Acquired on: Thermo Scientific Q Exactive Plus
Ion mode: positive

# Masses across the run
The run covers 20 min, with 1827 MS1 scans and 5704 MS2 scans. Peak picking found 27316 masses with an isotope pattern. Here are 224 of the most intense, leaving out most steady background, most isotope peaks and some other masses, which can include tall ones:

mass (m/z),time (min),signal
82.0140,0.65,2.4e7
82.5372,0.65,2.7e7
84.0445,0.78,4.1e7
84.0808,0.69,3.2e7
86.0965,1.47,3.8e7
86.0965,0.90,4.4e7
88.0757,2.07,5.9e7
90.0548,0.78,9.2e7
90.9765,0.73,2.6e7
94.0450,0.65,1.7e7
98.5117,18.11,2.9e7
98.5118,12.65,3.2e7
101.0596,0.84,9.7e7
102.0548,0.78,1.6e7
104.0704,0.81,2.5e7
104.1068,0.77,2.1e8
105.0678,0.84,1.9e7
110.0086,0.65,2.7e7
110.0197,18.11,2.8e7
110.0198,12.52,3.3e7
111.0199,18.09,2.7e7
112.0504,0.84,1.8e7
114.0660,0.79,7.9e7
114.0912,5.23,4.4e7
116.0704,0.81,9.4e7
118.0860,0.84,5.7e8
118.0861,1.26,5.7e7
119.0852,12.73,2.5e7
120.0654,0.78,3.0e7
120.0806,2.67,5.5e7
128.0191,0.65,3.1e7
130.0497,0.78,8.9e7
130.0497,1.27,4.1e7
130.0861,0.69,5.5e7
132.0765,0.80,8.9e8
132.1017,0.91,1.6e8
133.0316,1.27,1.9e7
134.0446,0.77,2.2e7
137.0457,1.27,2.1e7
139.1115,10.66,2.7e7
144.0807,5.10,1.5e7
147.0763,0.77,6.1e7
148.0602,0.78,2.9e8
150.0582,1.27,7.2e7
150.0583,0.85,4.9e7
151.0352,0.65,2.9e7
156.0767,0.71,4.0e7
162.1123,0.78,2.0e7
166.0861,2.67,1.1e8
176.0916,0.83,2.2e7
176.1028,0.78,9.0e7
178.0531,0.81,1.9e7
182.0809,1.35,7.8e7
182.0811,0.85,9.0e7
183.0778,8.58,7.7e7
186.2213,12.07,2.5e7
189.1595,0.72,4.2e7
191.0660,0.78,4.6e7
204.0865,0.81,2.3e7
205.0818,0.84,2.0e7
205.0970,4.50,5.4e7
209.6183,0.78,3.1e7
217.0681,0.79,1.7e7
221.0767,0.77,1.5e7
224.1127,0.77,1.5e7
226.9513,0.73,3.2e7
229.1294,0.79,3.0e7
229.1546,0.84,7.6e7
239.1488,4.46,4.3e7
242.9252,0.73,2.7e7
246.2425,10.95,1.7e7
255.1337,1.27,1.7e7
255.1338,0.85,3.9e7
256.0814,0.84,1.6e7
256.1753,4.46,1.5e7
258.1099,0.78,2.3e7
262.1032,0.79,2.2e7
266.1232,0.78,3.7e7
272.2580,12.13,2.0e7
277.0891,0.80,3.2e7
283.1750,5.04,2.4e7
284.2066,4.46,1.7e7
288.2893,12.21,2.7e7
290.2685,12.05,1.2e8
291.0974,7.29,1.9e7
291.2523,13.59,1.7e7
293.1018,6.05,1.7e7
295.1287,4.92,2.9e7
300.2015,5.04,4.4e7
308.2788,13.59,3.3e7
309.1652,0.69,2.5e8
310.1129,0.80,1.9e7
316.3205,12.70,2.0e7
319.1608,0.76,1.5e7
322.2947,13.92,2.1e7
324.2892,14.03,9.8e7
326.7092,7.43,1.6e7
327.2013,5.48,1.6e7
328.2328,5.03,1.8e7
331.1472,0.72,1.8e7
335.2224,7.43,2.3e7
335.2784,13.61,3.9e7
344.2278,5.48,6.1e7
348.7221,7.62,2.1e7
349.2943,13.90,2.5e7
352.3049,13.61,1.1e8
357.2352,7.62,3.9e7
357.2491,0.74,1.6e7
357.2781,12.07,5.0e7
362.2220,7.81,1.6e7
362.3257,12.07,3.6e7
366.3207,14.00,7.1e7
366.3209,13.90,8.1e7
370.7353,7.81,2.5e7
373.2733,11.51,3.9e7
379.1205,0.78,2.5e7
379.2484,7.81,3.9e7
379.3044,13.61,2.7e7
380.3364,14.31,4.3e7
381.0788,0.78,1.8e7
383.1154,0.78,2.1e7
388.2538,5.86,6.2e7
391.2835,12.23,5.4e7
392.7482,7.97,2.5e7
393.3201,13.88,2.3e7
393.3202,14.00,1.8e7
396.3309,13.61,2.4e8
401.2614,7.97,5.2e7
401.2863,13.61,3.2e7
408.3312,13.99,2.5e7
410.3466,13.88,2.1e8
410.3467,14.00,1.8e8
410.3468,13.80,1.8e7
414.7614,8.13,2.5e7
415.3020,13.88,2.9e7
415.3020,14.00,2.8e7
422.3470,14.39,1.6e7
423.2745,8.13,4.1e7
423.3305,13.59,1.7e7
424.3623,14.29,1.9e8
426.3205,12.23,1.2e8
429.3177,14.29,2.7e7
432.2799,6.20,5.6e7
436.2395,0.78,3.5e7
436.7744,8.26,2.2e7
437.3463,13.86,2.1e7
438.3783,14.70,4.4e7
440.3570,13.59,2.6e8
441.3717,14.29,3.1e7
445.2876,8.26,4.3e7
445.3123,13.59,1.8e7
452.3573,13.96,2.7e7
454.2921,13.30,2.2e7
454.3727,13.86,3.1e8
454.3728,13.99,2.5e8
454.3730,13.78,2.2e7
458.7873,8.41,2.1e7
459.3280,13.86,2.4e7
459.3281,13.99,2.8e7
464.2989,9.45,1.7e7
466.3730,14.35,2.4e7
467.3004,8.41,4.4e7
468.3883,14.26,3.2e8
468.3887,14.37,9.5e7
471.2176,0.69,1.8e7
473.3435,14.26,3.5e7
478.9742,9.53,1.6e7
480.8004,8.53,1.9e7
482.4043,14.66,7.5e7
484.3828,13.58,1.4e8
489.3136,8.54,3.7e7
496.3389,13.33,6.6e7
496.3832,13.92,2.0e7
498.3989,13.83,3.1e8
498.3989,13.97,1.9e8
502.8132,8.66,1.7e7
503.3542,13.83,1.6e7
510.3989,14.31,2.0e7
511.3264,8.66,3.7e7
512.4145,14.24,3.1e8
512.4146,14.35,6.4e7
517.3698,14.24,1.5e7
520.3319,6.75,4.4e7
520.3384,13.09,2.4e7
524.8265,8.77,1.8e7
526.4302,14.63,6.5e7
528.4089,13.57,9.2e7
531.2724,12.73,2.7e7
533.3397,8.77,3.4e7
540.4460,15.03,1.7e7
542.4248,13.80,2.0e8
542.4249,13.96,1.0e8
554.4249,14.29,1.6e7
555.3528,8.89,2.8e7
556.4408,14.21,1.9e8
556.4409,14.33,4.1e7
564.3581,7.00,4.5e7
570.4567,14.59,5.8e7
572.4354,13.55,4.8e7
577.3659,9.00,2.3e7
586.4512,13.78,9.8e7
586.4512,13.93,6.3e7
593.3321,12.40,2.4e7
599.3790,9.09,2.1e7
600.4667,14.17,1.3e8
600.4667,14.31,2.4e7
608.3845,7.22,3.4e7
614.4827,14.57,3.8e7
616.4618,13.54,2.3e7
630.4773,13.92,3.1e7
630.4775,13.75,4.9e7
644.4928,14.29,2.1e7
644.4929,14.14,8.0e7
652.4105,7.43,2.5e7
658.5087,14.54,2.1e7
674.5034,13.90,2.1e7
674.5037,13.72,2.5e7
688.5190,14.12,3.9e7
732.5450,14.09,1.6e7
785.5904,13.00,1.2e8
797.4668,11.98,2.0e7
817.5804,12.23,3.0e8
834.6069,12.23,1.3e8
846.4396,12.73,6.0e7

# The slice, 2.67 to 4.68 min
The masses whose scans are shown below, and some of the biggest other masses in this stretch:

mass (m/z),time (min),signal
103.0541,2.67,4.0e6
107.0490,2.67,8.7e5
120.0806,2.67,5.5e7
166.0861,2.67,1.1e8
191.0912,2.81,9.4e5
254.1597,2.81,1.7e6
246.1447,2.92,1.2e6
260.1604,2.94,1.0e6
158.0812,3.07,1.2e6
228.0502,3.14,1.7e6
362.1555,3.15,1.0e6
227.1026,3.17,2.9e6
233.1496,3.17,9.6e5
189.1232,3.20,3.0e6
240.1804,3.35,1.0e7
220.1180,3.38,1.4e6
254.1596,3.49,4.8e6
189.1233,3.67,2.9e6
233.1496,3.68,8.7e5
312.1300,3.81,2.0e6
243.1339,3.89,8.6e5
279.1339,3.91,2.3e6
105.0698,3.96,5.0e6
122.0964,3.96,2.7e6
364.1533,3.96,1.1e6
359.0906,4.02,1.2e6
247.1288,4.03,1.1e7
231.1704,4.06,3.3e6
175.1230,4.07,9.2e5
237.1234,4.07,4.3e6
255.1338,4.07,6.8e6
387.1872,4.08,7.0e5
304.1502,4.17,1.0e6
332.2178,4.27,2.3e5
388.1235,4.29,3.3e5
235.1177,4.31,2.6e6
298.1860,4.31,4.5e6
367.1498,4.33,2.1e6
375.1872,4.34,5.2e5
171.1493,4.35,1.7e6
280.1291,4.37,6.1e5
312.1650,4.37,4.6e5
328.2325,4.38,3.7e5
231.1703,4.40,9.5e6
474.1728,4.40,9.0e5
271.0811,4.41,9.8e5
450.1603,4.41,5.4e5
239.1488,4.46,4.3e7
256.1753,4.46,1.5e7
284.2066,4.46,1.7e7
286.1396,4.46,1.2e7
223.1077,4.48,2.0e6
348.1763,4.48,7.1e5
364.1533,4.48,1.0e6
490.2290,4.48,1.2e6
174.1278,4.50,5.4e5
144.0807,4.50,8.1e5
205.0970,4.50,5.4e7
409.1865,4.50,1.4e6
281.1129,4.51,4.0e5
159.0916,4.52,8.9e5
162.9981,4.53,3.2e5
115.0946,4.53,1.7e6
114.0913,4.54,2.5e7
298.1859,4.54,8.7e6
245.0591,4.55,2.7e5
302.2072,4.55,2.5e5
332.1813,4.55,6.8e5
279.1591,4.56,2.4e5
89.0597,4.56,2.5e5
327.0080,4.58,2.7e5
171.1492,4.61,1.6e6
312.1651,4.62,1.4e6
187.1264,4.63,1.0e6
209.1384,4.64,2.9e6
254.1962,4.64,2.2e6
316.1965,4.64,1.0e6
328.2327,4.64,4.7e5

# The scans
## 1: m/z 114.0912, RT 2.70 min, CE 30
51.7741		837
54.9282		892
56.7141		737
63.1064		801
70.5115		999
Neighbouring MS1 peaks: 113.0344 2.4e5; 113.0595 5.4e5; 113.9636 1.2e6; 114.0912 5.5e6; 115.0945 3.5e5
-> Tentative composition C6H12NO+. A better scan would help confirm this. Much of the strong signal is not assigned to this ion.

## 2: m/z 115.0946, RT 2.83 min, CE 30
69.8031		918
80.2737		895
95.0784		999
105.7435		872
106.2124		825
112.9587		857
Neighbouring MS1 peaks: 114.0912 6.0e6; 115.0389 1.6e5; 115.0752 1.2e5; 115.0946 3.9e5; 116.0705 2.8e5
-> Tentative composition C6H12NO+. What was isolated is the M+1 isotope of that ion. The spectrum may be mixed.

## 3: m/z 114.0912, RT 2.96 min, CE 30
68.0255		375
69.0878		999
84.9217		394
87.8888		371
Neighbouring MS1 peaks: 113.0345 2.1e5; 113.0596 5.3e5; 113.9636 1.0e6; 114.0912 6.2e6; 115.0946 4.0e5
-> Tentative composition C6H12NO+. Much of the strong signal is not assigned to this ion.

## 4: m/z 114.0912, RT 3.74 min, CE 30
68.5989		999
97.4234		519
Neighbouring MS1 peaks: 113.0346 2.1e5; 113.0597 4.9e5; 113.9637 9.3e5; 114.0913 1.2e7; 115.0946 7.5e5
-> Tentative composition C6H12NO+. A better scan would help confirm this. Much of the strong signal is not assigned to this ion.

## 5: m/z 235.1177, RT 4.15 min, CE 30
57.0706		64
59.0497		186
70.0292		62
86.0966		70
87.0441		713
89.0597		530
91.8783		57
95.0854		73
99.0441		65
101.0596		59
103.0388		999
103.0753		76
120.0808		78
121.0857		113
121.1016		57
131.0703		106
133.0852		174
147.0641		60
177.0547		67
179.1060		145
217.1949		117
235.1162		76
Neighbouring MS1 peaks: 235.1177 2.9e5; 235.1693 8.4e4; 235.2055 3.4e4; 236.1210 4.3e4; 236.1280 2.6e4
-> Ion formula C10H19O6+; adduct and structure open. Estimated probability 0.99.
Assigned peaks: 57.0706 C4H9+ (C6H10O6 lost); 59.0497 C3H7O+ (C7H12O5 lost); 87.0441 C4H7O2+ (C6H12O4 lost); 89.0597 C4H9O2+ (C6H10O4 lost); 95.0854 C7H11+ (C3H8O6 lost); 99.0441 C5H7O2+ (C5H12O4 lost); 101.0596 C5H9O2+ (C5H10O4 lost); 103.0388 C4H7O3+ (C6H12O3 lost); 103.0753 C5H11O2+ (C5H8O4 lost); 121.0857 C5H13O3+ (C5H6O3 lost); 121.1016 C9H13+; 131.0703 C6H11O3+ (C4H8O3 lost); 147.0641 C6H11O4+ (C4H8O2 lost); 235.1162 C10H19O6+ precursor
Candidates, with the chance of each: 0.12 O=C1COCCOCCOCCOCCO1 as [M+H]+ (in silico); 0.05 O=C(CO)OCCOCCOCCOCCO as [M+H-H2O]+; 0.83 none of these

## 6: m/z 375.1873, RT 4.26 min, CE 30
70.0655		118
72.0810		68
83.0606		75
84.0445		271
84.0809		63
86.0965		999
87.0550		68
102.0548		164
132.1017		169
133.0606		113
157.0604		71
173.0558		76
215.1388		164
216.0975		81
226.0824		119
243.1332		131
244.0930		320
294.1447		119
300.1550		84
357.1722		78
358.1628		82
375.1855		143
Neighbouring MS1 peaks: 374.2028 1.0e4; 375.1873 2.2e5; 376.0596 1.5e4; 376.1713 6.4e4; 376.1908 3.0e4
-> Likely formula C15H26N4O7 ([M+H]+, ion C15H27N4O7+). Estimated probability 0.95.
Assigned peaks: 70.0655 C4H8N+; 72.0810 C4H10N+; 83.0606 C4H7N2+; 84.0445 C4H6NO+; 84.0809 C5H10N+; 86.0965 C5H12N+; 87.0550 C3H7N2O+; 102.0548 C4H8NO2+; 132.1017 C6H14NO2+; 133.0606 C4H9N2O3+; 157.0604 C6H9N2O3+; 173.0558 C6H9N2O4+; 215.1388 C10H19N2O3+ (C5H8N2O4 lost); 216.0975 C8H14N3O4+ (C7H13NO3 lost); 226.0824 C9H12N3O4+ (C6H15NO3 lost); 243.1332 C11H19N2O4+ (C4H8N2O3 lost); 244.0930 C9H14N3O5+ (C6H13NO2 lost); 294.1447 C14H20N3O4+; 300.1550 C13H22N3O5+ (C2H5NO2 lost); 375.1855 C15H27N4O7+ precursor

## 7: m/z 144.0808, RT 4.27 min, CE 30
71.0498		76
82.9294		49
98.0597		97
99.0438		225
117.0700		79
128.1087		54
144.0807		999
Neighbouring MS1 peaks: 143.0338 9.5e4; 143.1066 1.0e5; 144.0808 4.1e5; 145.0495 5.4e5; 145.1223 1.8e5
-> Ion formula C10H10N+; adduct and structure open. A better scan would help confirm this.

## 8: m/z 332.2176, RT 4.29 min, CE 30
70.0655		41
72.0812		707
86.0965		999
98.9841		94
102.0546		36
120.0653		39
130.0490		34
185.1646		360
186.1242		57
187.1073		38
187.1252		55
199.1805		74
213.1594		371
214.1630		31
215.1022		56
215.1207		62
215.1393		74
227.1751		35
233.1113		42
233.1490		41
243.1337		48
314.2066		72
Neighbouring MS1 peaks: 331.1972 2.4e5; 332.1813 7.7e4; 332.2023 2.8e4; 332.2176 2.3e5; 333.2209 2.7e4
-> Likely formula C15H29N3O5 ([M+H]+, ion C15H30N3O5+). Estimated probability 0.96.
Assigned peaks: 70.0655 C4H8N+; 72.0812 C4H10N+; 86.0965 C5H12N+; 185.1646 C10H21N2O+ (C5H9NO4 lost); 186.1242 C8H16N3O2+ (C7H14O3 lost); 199.1805 C11H23N2O+ (C4H7NO4 lost); 213.1594 C11H21N2O2+ (C4H9NO3 lost); 215.1022 C9H15N2O4+ (C6H15NO lost); 215.1393 C10H19N2O3+ (C5H11NO2 lost); 233.1490 C10H21N2O4+ (C5H9NO lost); 243.1337 C11H19N2O4+ (C4H11NO lost); 314.2066 C15H28N3O4+ (H2O lost)
Candidates for C15H29N3O5 [M+H]+, with the chance of each: 0.09 Leu-Val-Thr, CC(C)CC(N)C(=O)NC(C(=O)NC(C(=O)O)C(C)O)C(C)C; 0.03 Ile-Val-Thr, CCC(C)C(N)C(=O)NC(C(=O)NC(C(=O)O)C(C)O)C(C)C; 0.88 none of these

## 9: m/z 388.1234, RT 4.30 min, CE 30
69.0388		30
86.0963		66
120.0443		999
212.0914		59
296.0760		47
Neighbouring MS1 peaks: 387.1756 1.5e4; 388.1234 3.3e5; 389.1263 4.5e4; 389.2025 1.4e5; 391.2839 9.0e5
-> Ion formula C16H22NO10+; adduct and structure open. Estimated probability 0.99. Class: Organooxygen compounds.
Assigned peaks: 86.0963 C5H12N+; 120.0443 C7H6NO+; 212.0914 C10H14NO4+ (C6H8O6 lost); 296.0760 C13H14NO7+ (C3H8O3 lost)

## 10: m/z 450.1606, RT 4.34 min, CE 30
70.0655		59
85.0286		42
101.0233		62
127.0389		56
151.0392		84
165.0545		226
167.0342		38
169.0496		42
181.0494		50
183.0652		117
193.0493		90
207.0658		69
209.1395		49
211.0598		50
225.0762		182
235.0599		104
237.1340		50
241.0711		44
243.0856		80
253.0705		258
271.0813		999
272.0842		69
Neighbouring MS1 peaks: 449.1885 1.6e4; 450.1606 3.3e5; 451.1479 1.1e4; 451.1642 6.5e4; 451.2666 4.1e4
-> Ion formula C18H28NO12+; adduct and structure open. Estimated probability 0.99.
Assigned peaks: 85.0286 C4H5O2+; 101.0233 C4H5O3+; 127.0389 C6H7O3+; 151.0392 C8H7O3+; 165.0545 C9H9O3+; 169.0496 C8H9O4+; 181.0494 C9H9O4+; 183.0652 C9H11O4+; 193.0493 C10H9O4+; 207.0658 C11H11O4+; 211.0598 C10H11O5+; 225.0762 C11H13O5+; 235.0599 C12H11O5+; 237.1340 C10H21O6+; 241.0711 C11H13O6+; 243.0856 C11H15O6+; 253.0705 C12H13O6+ (C6H15NO6 lost); 271.0813 C12H15O7+ (C6H13NO5 lost)

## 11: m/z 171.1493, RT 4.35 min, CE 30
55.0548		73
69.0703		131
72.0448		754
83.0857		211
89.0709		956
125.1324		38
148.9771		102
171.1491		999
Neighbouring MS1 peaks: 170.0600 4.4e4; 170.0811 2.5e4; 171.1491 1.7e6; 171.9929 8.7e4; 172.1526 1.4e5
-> Likely formula C9H18N2O ([M+H]+, ion C9H19N2O+). Estimated probability 0.89.
Assigned peaks: 55.0548 C4H7+ (C5H12N2O lost); 69.0703 C5H9+ (C4H10N2O lost); 72.0448 C3H6NO+ (C6H13N lost); 83.0857 C6H11+ (C3H8N2O lost); 89.0709 C3H9N2O+ (C6H10 lost); 171.1491 C9H19N2O+ precursor
Candidates for C9H18N2O [M+H]+, with the chance of each: 0.28 3-Cyclohexyl-1,1-dimethylurea, CN(C)C(=O)NC1CCCCC1; 0.72 none of these

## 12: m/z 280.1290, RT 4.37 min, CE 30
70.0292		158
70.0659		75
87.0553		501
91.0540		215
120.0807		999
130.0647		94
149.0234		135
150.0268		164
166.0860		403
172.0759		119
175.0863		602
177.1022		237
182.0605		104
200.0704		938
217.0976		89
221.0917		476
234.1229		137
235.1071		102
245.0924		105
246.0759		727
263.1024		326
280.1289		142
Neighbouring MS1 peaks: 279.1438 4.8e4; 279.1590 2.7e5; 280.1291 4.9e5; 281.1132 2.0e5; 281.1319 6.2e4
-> C13H17N3O4, seen as [M+H]+. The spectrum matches asparaginyl-phenylalanine, NC(=O)CC(N)C(=O)NC(Cc1ccccc1)C(=O)O (MSI level 2). Class: Carboxylic acids and derivatives.
Assigned peaks: 70.0292 C3H4NO+; 70.0659 C4H8N+; 87.0553 C3H7N2O+ (C10H11NO3 lost); 91.0540 C7H7+ benzyl/tropylium; 120.0807 C8H10N+ phenylalanine immonium; 130.0647 C9H8N+ (C4H10N2O4 lost); 149.0234 C8H5O3+ (C5H13N3O lost); 166.0860 C9H12NO2+ (C4H6N2O2 lost); 172.0759 C11H10NO+ (C2H8N2O3 lost); 175.0863 C10H11N2O+ (C3H7NO3 lost); 177.1022 C10H13N2O+ (C3H5NO3 lost); 182.0605 C12H8NO+; 200.0704 C12H10NO2+; 217.0976 C12H13N2O2+ (CH5NO2 lost); 221.0917 C11H13N2O3+ (C2H5NO lost); 234.1229 C12H16N3O2+ (CH2O2 lost); 245.0924 C13H13N2O3+ (H2O + NH3 lost); 263.1024 C13H15N2O4+ (NH3 lost); 280.1289 C13H18N3O4+ precursor

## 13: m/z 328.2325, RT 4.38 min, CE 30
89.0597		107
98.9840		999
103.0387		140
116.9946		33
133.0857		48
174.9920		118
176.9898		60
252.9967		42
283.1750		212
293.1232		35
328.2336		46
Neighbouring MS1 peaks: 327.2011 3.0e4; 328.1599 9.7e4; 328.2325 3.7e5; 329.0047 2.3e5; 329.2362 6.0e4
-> Tentative composition C14H34NO7+. The call may need more than this one scan. Much of the strong signal is not assigned to this ion.

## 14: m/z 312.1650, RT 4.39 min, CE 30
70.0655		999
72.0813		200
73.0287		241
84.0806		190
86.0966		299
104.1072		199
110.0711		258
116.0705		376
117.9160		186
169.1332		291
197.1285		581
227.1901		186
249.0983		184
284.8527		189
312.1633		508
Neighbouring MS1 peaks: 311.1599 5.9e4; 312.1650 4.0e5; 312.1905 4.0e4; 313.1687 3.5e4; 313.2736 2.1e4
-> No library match. Formula: undetermined. By mass alone: 169.1332 C9H17N2O+, 116.0705 C5H10NO2+, 110.0711 C5H8N3+, 104.1072 C5H14NO+, 86.0966 C5H12N+, 84.0806 C5H10N+, 73.0287 C3H5O2+, 72.0813 C4H10N+, 70.0655 C4H8N+. Commonly read as 110.0711 (histidine immonium), 104.1072 (choline), 86.0966 (leucine or isoleucine immonium), though other structures fit.

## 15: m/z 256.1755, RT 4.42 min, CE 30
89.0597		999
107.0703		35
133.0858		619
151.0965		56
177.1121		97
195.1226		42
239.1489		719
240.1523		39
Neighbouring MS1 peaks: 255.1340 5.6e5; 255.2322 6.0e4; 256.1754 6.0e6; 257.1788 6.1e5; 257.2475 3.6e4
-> Best structure, with high confidence: pentaethylene glycol, OCCOCCOCCOCCOCCO (C10H22O6, [M+NH4]+). Estimated probability 0.91. Class: Organooxygen compounds.
Assigned peaks: 89.0597 C4H9O2+; 151.0965 C6H15O4+ (C4H11NO2 lost); 177.1121 C8H17O4+; 195.1226 C8H19O5+ (C2H7NO lost); 239.1489 C10H23O6+ (NH3 lost)
Candidates for C10H22O6 [M+NH4]+, with the chance of each: 0.91 pentaethylene glycol, OCCOCCOCCOCCOCCO; 0.09 none of these

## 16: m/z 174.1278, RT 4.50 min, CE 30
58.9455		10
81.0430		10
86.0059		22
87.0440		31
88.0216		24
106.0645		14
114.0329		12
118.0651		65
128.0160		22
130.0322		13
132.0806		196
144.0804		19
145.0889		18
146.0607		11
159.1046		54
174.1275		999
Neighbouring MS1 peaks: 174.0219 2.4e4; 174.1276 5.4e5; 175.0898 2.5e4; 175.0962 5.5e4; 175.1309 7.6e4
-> [M+H]+ of C12H15N; best candidate, uncertain: 2,2,4-Trimethyl-1,2-dihydroquinoline, CC1=CC(C)(C)Nc2ccccc21. Estimated probability 0.64. Class: Quinolines and derivatives.
Assigned peaks: 106.0645 C7H8N+ (C5H8 lost); 118.0651 C8H8N+ (C4H8 lost); 132.0806 C9H10N+ (C3H6 lost); 144.0804 C10H10N+ (C2H6 lost); 159.1046 C11H13N+•; 174.1275 C12H16N+ precursor
Candidates for C12H15N [M+H]+, with the chance of each: 0.64 2,2,4-Trimethyl-1,2-dihydroquinoline, CC1=CC(C)(C)Nc2ccccc21; 0.36 none of these

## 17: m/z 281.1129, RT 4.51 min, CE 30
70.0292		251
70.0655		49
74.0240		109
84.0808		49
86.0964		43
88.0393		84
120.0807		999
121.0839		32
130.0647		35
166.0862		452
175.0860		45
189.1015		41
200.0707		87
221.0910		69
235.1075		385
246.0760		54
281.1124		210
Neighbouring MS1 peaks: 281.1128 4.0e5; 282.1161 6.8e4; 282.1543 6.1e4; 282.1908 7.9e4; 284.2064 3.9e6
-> [M+H]+ of C13H16N2O5; best candidate, uncertain: beta-aspartyl-phenylalanine, NC(CC(=O)NC(Cc1ccccc1)C(=O)O)C(=O)O. Estimated probability 0.60.
Assigned peaks: 70.0292 C3H4NO+; 70.0655 C4H8N+; 74.0240 C2H4NO2+; 84.0808 C5H10N+ (C8H7NO5 lost); 86.0964 C5H12N+ (C8H5NO5 lost); 88.0393 C3H6NO2+ (C10H11NO3 lost); 120.0807 C8H10N+ (C5H7NO5 lost); 166.0862 C9H12NO2+ (C4H5NO3 lost); 175.0860 C10H11N2O+ (C3H6O4 lost); 189.1015 C11H13N2O+ (C2H4O4 lost); 200.0707 C12H10NO2+; 221.0910 C11H13N2O3+ (C2H4O2 lost); 235.1075 C12H15N2O3+ (CH2O2 lost); 246.0760 C13H12NO4+ (H2O + NH3 lost); 281.1124 C13H17N2O5+ precursor
Candidates for C13H16N2O5 [M+H]+, with the chance of each: 0.60 beta-aspartyl-phenylalanine, NC(CC(=O)NC(Cc1ccccc1)C(=O)O)C(=O)O; 0.05 Asp-Phe, NC(CC(=O)O)C(=O)NC(Cc1ccccc1)C(=O)O; 0.35 none of these

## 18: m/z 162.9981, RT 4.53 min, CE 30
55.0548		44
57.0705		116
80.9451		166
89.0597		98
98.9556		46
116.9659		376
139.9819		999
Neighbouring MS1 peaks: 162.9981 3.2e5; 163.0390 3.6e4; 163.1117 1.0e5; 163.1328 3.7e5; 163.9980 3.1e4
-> Reads as inorganic or metal-containing ion. Estimated probability 0.80. The spectrum may be mixed.

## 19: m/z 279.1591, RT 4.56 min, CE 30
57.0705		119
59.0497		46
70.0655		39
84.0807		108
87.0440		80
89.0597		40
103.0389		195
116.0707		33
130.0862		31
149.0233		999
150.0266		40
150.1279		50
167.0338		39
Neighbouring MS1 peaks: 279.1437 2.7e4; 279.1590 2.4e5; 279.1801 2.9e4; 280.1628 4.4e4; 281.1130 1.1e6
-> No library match. Formula: undetermined. By mass alone: 103.0389 C4H7O3+, 87.0440 C4H7O2+, 84.0807 C5H10N+, 57.0705 C4H9+.

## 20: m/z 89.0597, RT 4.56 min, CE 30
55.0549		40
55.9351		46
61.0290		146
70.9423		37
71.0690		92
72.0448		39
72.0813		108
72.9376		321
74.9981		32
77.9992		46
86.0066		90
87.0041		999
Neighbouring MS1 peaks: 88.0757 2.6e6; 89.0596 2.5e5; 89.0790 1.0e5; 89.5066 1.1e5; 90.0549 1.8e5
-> Ion formula C4H9O2+; adduct and structure open. A better scan would help confirm this. Much of the strong signal is not assigned to this ion. The spectrum may be mixed.

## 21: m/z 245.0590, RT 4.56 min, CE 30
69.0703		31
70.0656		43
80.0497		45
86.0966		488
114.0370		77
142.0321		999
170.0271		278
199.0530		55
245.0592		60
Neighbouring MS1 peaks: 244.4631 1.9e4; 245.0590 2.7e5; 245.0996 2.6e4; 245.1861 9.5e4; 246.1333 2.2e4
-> Likely formula C9H12N2O4S ([M+H]+, ion C9H13N2O4S+). Estimated probability 0.94. Class: Carboxylic acids and derivatives.
Assigned peaks: 70.0656 C4H8N+ (C5H5NO4S lost); 80.0497 C5H6N+ (C4H7NO4S lost); 114.0370 C5H8NS+ (C4H5NO4 lost); 142.0321 C6H8NOS+ (C3H5NO3 lost); 170.0271 C7H8NO2S+ (C2H5NO2 lost); 199.0530 C8H11N2O2S+ (CH2O2 lost); 245.0592 C9H13N2O4S+ precursor
Candidates for C9H12N2O4S [M+H]+, with the chance of each: 0.13 O=C(O)CNC(=O)C1CSC2CCC(=O)N21 (in silico); 0.06 Cc1sc(=O)n(CC(=O)NCC(=O)O)c1C; 0.81 none of these

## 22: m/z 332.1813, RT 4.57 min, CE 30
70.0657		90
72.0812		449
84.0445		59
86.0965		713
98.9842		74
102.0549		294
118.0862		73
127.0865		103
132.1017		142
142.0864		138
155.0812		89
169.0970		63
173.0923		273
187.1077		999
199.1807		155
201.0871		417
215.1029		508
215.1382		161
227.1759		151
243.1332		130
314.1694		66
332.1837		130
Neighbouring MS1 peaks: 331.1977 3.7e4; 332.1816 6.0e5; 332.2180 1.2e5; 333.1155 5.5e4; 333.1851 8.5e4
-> Likely formula C14H25N3O6 ([M+H]+, ion C14H26N3O6+). Estimated probability 0.99.
Assigned peaks: 70.0657 C4H8N+; 72.0812 C4H10N+; 84.0445 C4H6NO+; 86.0965 C5H12N+; 102.0549 C4H8NO2+; 118.0862 C5H12NO2+; 127.0865 C6H11N2O+; 132.1017 C6H14NO2+; 142.0864 C7H12NO2+ (C7H14N2O4 lost); 155.0812 C7H11N2O2+ (C7H15NO4 lost); 169.0970 C8H13N2O2+ (C6H13NO4 lost); 173.0923 C7H13N2O3+ (C7H13NO3 lost); 187.1077 C8H15N2O3+ (C6H11NO3 lost); 199.1807 C11H23N2O+ (C3H3NO5 lost); 201.0871 C8H13N2O4+ (C6H13NO2 lost); 215.1029 C9H15N2O4+ (C5H11NO2 lost); 215.1382 C10H19N2O3+ (C4H7NO3 lost); 227.1759 C12H23N2O2+ (C2H3NO4 lost); 243.1332 C11H19N2O4+ (C3H7NO2 lost); 332.1837 C14H26N3O6+ precursor
Candidates for C14H25N3O6 [M+H]+, with the chance of each: 0.15 Asp-Val-Val, CC(C)C(NC(=O)C(NC(=O)C(N)CC(=O)O)C(C)C)C(=O)O; 0.85 none of these

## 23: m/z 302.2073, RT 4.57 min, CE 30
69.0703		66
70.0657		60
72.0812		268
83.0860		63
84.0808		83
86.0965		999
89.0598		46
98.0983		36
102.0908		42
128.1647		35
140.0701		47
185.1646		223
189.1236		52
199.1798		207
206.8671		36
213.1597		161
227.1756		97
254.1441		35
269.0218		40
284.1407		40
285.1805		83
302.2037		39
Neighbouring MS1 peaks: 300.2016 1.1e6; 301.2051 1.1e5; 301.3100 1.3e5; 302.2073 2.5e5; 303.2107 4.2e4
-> [M+H]+ of C14H27N3O4; a weak lead is Ile-Val-Ala, CCC(C)C(N)C(=O)NC(C(=O)NC(C)C(=O)O)C(C)C or something close to it. Estimated probability 0.50.
Assigned peaks: 69.0703 C5H9+; 70.0657 C4H8N+; 72.0812 C4H10N+; 83.0860 C6H11+; 84.0808 C5H10N+; 86.0965 C5H12N+; 102.0908 C5H12NO+; 140.0701 C7H10NO2+ (C7H18N2O2 lost); 185.1646 C10H21N2O+ (C4H7NO3 lost); 189.1236 C8H17N2O3+ (C6H11NO lost); 199.1798 C11H23N2O+ (C3H5NO3 lost); 213.1597 C11H21N2O2+ (C3H7NO2 lost); 227.1756 C12H23N2O2+ (C2H5NO2 lost); 285.1805 C14H25N2O4+ (NH3 lost); 302.2037 C14H28N3O4+ precursor
Candidates for C14H27N3O4 [M+H]+, with the chance of each: 0.24 Ile-Val-Ala, CCC(C)C(N)C(=O)NC(C(=O)NC(C)C(=O)O)C(C)C; 0.04 Val-Ile-Ala, CCC(C)C(NC(=O)C(N)C(C)C)C(=O)NC(C)C(=O)O; 0.03 Leu-Val-Ala, CC(C)CC(N)C(=O)NC(C(=O)NC(C)C(=O)O)C(C)C; 0.69 none of these

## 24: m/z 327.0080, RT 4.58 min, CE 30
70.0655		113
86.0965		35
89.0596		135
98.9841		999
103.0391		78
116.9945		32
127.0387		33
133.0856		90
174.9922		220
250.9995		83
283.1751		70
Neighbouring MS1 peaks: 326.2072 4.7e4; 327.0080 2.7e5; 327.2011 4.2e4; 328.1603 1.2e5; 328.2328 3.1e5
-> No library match. Formula: undetermined. By mass alone: 103.0391 C4H7O3+, 89.0596 C4H9O2+, 70.0655 C4H8N+.

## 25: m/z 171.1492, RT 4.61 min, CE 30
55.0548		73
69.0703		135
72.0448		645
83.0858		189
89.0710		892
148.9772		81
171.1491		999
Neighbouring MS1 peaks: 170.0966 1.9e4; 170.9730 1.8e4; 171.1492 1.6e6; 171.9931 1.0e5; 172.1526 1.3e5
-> Likely formula C9H18N2O ([M+H]+, ion C9H19N2O+). Estimated probability 0.89.
Assigned peaks: 55.0548 C4H7+ (C5H12N2O lost); 69.0703 C5H9+ (C4H10N2O lost); 72.0448 C3H6NO+ (C6H13N lost); 83.0858 C6H11+ (C3H8N2O lost); 89.0710 C3H9N2O+ (C6H10 lost); 171.1491 C9H19N2O+ precursor
Candidates for C9H18N2O [M+H]+, with the chance of each: 0.28 3-Cyclohexyl-1,1-dimethylurea, CN(C)C(=O)NC1CCCCC1; 0.72 none of these

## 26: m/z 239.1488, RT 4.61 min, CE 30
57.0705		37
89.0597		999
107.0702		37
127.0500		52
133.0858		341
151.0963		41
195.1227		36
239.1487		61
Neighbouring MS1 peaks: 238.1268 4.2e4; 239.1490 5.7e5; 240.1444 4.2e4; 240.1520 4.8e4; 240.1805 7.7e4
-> Appears at about the same time as scan 15, and the two masses fit one molecule, C10H22O6, as [M+NH4]+ there and [M+H]+ here. [M+H]+ of C10H22O6, probably pentaethylene glycol, OCCOCCOCCOCCOCCO. Estimated probability 0.88. Class: Organooxygen compounds.
Assigned peaks: 89.0597 C4H9O2+ (C6H14O4 lost); 151.0963 C6H15O4+ (C4H8O2 lost); 239.1487 C10H23O6+ precursor
Candidates for C10H22O6 [M+H]+, with the chance of each: 0.88 pentaethylene glycol, OCCOCCOCCOCCOCCO; 0.12 none of these

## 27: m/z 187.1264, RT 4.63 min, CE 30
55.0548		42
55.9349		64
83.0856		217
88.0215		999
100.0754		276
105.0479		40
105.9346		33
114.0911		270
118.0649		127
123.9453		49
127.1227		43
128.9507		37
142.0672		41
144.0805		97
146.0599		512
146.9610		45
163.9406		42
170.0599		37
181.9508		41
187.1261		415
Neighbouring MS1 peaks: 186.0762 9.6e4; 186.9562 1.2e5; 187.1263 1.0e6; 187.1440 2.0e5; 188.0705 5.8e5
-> [M+H]+ of C9H18N2S; best candidate, uncertain: 3-cyclohexyl-1,1-dimethylthiourea, CN(C)C(=S)NC1CCCCC1. A better scan would help confirm this. Estimated probability 0.53.
Assigned peaks: 55.0548 C4H7+ (C5H12N2S lost); 83.0856 C6H11+ (C3H8N2S lost); 88.0215 C3H6NS+ (C6H13N lost); 105.0479 C3H9N2S+ (C6H10 lost); 127.1227 C7H15N2+ (C2H4S lost); 187.1261 C9H19N2S+ precursor
Candidates for C9H18N2S [M+H]+, with the chance of each: 0.53 3-cyclohexyl-1,1-dimethylthiourea, CN(C)C(=S)NC1CCCCC1; 0.47 none of these

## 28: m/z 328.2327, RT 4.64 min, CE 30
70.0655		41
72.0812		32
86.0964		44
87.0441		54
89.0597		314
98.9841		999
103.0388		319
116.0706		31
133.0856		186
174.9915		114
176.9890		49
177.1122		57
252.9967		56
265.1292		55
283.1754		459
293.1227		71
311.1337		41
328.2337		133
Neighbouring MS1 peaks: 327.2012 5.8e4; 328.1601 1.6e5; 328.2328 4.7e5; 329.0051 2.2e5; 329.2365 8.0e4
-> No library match. Formula: undetermined. Mass differences fit C2H7N to 283.1754. By mass alone: 103.0388 C4H7O3+, 89.0597 C4H9O2+, 87.0441 C4H7O2+. Commonly read as 89.0597 (polyethylene glycol unit), though other structures fit.

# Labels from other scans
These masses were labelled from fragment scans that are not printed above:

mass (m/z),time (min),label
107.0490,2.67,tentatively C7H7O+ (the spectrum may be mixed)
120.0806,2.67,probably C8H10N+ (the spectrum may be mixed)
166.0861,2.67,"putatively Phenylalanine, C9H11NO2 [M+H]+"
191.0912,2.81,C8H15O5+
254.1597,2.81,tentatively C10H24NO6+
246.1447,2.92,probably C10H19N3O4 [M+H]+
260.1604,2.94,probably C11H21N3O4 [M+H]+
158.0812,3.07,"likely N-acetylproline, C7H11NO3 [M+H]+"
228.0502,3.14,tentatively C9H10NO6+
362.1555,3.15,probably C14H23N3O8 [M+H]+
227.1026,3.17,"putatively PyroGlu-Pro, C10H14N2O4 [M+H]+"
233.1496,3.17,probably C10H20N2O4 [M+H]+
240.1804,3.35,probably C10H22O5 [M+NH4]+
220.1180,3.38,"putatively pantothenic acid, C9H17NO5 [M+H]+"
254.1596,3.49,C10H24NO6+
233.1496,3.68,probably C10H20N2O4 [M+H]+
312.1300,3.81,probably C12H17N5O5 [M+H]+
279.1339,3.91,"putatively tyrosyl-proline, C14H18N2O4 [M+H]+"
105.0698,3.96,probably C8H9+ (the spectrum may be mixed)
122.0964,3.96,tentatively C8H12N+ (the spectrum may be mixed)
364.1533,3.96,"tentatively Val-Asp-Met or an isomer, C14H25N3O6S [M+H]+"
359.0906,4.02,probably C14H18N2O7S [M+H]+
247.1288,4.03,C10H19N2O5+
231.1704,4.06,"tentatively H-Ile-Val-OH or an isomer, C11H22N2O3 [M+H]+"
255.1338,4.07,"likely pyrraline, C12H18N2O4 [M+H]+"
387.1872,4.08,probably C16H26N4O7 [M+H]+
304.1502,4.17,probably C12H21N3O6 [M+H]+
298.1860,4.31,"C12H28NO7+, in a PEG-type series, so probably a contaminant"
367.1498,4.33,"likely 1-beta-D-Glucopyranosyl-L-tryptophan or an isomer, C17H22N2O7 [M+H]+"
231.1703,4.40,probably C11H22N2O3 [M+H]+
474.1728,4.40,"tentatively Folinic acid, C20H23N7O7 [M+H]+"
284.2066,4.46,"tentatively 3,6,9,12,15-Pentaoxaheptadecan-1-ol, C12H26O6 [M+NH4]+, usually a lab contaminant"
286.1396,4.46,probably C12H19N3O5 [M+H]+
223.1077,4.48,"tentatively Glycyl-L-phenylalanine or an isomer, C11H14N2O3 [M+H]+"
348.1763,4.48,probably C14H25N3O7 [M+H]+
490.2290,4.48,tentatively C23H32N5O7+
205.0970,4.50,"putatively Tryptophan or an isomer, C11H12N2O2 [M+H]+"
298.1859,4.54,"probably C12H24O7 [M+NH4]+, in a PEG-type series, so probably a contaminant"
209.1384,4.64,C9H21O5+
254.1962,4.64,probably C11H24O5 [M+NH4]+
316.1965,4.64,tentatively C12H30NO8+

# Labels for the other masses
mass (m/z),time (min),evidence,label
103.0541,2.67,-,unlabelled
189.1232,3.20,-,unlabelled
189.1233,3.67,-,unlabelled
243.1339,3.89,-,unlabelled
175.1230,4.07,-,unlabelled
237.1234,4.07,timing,probably [M+H-H2O]+ of the molecule that gives 255.1338 (likely pyrraline)
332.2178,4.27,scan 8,probably C15H29N3O5 [M+H]+
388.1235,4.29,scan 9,C16H22NO10+
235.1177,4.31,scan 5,C10H19O6+
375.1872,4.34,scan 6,probably C15H26N4O7 [M+H]+
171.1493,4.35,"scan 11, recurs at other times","probably C9H18N2O [M+H]+ (perhaps background, or a peak's tail)"
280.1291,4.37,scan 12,"putatively asparaginyl-phenylalanine, C13H17N3O4 [M+H]+"
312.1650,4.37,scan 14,unlabelled
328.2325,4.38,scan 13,tentatively C14H34NO7+ (the spectrum may be mixed)
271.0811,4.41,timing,probably an in-source fragment of the molecule that gives 450.1603 (C18H28NO12+)
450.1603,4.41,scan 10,C18H28NO12+
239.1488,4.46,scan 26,"likely pentaethylene glycol, C10H22O6 [M+H]+, usually a lab contaminant"
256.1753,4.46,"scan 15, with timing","probably [M+NH4]+ of the molecule that gives 239.1488 (likely pentaethylene glycol), usually a lab contaminant"
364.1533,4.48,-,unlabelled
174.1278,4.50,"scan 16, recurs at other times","tentatively 2,2,4-Trimethyl-1,2-dihydroquinoline, C12H15N [M+H]+, usually a lab contaminant (perhaps background, or a peak's tail)"
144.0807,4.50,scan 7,probably C10H10N+
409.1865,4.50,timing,probably [2M+H]+ of the molecule that gives 205.0970 (putatively Tryptophan or an isomer)
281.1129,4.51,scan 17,"tentatively beta-aspartyl-phenylalanine, C13H16N2O5 [M+H]+"
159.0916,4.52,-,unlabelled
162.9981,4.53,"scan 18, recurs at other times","probably an inorganic or metal-containing ion (perhaps background, or a peak's tail)"
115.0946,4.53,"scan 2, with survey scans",probably an isotope peak of 114.0913
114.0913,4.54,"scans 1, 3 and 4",tentatively C6H12NO+ (the spectrum may be mixed)
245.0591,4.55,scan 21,probably C9H12N2O4S [M+H]+
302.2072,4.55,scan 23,"tentatively Ile-Val-Ala or an isomer, C14H27N3O4 [M+H]+"
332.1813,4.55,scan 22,probably C14H25N3O6 [M+H]+
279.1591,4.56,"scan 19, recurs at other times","unlabelled (perhaps background, or a peak's tail)"
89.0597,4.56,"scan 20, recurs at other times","probably C4H9O2+ (the spectrum may be mixed) (perhaps background, or a peak's tail)"
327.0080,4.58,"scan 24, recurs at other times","unlabelled (perhaps background, or a peak's tail)"
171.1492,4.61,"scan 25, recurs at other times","probably C9H18N2O [M+H]+ (perhaps background, or a peak's tail)"
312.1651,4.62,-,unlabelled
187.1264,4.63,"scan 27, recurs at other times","tentatively 3-cyclohexyl-1,1-dimethylthiourea, C9H18N2S [M+H]+ (perhaps background, or a peak's tail)"
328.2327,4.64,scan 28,unlabelled

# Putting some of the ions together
- At 4.07 min, 2 masses probably come from one molecule, likely pyrraline (C12H18N2O4): 255.1338 [M+H]+ and 237.1234 [M+H-H2O]+.
- At 4.46 min, 2 masses probably come from one molecule, likely pentaethylene glycol (C10H22O6), usually a lab contaminant: 239.1488 [M+H]+ and 256.1753 [M+NH4]+.
- At 4.50 min, 2 masses probably come from one molecule, putatively Tryptophan or an isomer (C11H12N2O2): 205.0970 [M+H]+ and 409.1865 [2M+H]+.